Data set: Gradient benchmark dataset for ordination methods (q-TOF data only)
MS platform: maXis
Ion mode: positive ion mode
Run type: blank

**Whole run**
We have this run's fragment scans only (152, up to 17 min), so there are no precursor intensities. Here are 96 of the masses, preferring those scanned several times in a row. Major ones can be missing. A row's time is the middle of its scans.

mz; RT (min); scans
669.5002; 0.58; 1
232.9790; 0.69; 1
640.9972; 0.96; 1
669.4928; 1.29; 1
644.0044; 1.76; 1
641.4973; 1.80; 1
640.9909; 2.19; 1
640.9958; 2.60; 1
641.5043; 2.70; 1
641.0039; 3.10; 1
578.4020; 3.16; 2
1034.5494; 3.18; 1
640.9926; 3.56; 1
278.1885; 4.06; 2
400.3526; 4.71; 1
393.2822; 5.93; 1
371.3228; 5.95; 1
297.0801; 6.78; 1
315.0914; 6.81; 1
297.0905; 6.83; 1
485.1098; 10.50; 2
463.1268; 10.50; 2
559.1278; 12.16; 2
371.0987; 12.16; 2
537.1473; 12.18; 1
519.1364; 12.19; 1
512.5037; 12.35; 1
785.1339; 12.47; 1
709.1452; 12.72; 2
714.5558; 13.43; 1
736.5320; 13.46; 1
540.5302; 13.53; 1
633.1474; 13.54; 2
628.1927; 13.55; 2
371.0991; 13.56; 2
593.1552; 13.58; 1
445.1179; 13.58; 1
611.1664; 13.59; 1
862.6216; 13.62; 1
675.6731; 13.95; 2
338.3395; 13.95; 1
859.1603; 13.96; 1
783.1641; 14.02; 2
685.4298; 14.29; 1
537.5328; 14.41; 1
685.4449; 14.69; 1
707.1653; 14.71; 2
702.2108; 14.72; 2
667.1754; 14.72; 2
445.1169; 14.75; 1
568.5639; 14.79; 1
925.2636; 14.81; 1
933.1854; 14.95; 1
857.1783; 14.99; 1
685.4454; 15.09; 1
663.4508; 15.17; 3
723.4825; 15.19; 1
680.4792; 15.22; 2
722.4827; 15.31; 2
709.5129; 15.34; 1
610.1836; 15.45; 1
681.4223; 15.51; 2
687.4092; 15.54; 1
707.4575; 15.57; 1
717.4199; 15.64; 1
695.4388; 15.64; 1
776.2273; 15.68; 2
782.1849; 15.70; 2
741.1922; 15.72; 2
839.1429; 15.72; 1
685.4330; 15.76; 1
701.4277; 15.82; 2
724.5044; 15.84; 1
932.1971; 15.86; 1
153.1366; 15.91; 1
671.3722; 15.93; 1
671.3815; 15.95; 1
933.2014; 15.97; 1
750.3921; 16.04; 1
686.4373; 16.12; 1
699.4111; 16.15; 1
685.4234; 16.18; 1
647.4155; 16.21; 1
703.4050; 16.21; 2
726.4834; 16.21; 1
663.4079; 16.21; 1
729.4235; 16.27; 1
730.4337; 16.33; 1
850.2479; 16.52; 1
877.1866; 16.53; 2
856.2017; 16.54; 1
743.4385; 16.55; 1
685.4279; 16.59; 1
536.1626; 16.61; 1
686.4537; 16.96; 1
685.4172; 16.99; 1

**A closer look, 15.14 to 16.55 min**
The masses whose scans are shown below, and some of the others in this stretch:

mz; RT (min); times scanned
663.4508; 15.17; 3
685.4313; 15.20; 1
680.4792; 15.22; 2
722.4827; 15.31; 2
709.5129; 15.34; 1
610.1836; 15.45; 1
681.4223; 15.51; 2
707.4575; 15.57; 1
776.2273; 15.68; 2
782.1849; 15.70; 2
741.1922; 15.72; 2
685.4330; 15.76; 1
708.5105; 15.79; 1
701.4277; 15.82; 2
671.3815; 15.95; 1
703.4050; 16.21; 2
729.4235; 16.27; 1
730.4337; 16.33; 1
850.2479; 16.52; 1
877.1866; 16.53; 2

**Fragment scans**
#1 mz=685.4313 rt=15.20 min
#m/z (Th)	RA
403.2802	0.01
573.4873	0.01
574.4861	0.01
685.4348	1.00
Ion formula C42H63NaO4P+; adduct and structure open. Another ion of the same compound would help confirm this.

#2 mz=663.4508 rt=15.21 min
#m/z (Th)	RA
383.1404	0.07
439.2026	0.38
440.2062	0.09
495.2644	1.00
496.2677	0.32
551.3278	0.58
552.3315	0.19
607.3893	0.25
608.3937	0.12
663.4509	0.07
Likely Tris(2,4-di-tert-butylphenyl)phosphate, CC(C)(C)c1ccc(OP(=O)(Oc2ccc(C(C)(C)C)cc2C(C)(C)C)Oc2ccc(C(C)(C)C)cc2C(C)(C)C)c(C(C)(C)C)c1 (C42H63O4P, [M+H]+).
Peak assignments:
  383.1404 C22H24O4P+
  439.2026 C26H32O4P+
  495.2644 C30H40O4P+
  551.3278 C34H48O4P+
  607.3893 C38H56O4P+
  663.4509 precursor
Candidates for C42H63O4P [M+H]+, with the chance of each:
  0.84 Tris(2,4-di-tert-butylphenyl)phosphate, CC(C)(C)c1ccc(OP(=O)(Oc2ccc(C(C)(C)C)cc2C(C)(C)C)Oc2ccc(C(C)(C)C)cc2C(C)(C)C)c(C(C)(C)C)c1
  0.16 something else

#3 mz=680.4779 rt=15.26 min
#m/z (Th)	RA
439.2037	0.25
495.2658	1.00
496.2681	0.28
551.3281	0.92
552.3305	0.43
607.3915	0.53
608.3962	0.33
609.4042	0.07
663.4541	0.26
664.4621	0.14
Appears at about the same time as scan 2, and the two masses fit one molecule, C42H63O4P, as [M+H]+ there and [M+NH4]+ here. Likely Tris(2,4-di-tert-butylphenyl)phosphate, CC(C)(C)c1ccc(OP(=O)(Oc2ccc(C(C)(C)C)cc2C(C)(C)C)Oc2ccc(C(C)(C)C)cc2C(C)(C)C)c(C(C)(C)C)c1 (C42H63O4P, [M+NH4]+).
Peak assignments:
  439.2037 C26H32O4P+
  495.2658 C30H40O4P+
  551.3281 C34H48O4P+
  607.3915 C38H56O4P+
  609.4042 C38H58O4P+
  663.4541 C42H64O4P+
Candidates for C42H63O4P [M+NH4]+, with the chance of each:
  0.80 Tris(2,4-di-tert-butylphenyl)phosphate, CC(C)(C)c1ccc(OP(=O)(Oc2ccc(C(C)(C)C)cc2C(C)(C)C)Oc2ccc(C(C)(C)C)cc2C(C)(C)C)c(C(C)(C)C)c1
  0.20 something else

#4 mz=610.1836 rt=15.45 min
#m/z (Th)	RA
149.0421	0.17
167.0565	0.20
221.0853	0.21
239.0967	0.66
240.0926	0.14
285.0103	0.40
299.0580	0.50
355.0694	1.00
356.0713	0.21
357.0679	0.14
Likely siloxane background ion. This scan alone may not settle the call.

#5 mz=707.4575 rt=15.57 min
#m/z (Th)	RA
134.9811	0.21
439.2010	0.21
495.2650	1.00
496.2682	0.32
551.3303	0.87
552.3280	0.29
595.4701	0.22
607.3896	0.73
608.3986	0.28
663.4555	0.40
Best ion formula, uncertain: C38H69NaO8P+. Some main peaks are unassigned, so the spectrum may be mixed.

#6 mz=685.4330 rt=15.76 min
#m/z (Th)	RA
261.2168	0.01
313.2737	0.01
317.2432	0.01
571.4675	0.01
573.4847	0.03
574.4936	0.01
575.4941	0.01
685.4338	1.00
Best ion formula, uncertain: C42H63NaO4P+. Another ion of the same compound would help confirm this.

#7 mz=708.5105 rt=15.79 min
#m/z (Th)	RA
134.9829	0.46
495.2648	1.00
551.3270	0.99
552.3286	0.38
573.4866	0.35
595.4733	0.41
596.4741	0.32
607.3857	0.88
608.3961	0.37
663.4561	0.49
Best ion formula, uncertain: C42H71NNaO6+. Another ion of the same compound would help confirm this.

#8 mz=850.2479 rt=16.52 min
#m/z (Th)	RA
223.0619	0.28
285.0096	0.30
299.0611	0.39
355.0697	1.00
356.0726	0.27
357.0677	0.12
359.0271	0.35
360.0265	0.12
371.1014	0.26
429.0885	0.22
Likely siloxane background ion.

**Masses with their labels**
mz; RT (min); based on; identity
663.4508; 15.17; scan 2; likely Tris(2,4-di-tert-butylphenyl)phosphate, C42H63O4P [M+H]+, usually a lab contaminant
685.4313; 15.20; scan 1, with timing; probably [M+Na]+ of the molecule that gives 663.4508 (likely Tris(2,4-di-tert-butylphenyl)phosphate), usually a lab contaminant
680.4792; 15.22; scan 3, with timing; probably [M+NH4]+ of the molecule that gives 663.4508 (likely Tris(2,4-di-tert-butylphenyl)phosphate), usually a lab contaminant
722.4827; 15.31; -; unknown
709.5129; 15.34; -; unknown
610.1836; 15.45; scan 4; probably a siloxane background ion
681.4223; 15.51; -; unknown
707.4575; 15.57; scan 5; tentatively C38H69NaO8P+ (the spectrum may be mixed)
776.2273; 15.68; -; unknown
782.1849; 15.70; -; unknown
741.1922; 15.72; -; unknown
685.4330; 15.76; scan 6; tentatively C42H63NaO4P+
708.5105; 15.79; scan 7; tentatively C42H71NNaO6+
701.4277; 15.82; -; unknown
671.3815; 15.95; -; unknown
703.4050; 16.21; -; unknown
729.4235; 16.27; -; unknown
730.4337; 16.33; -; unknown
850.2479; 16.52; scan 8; probably a siloxane background ion
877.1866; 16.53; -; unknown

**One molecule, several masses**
- At 15.17 min, 3 masses probably come from one molecule, likely Tris(2,4-di-tert-butylphenyl)phosphate (C42H63O4P), usually a lab contaminant: 663.4508 [M+H]+, 685.4313 [M+Na]+ and 680.4792 [M+NH4]+.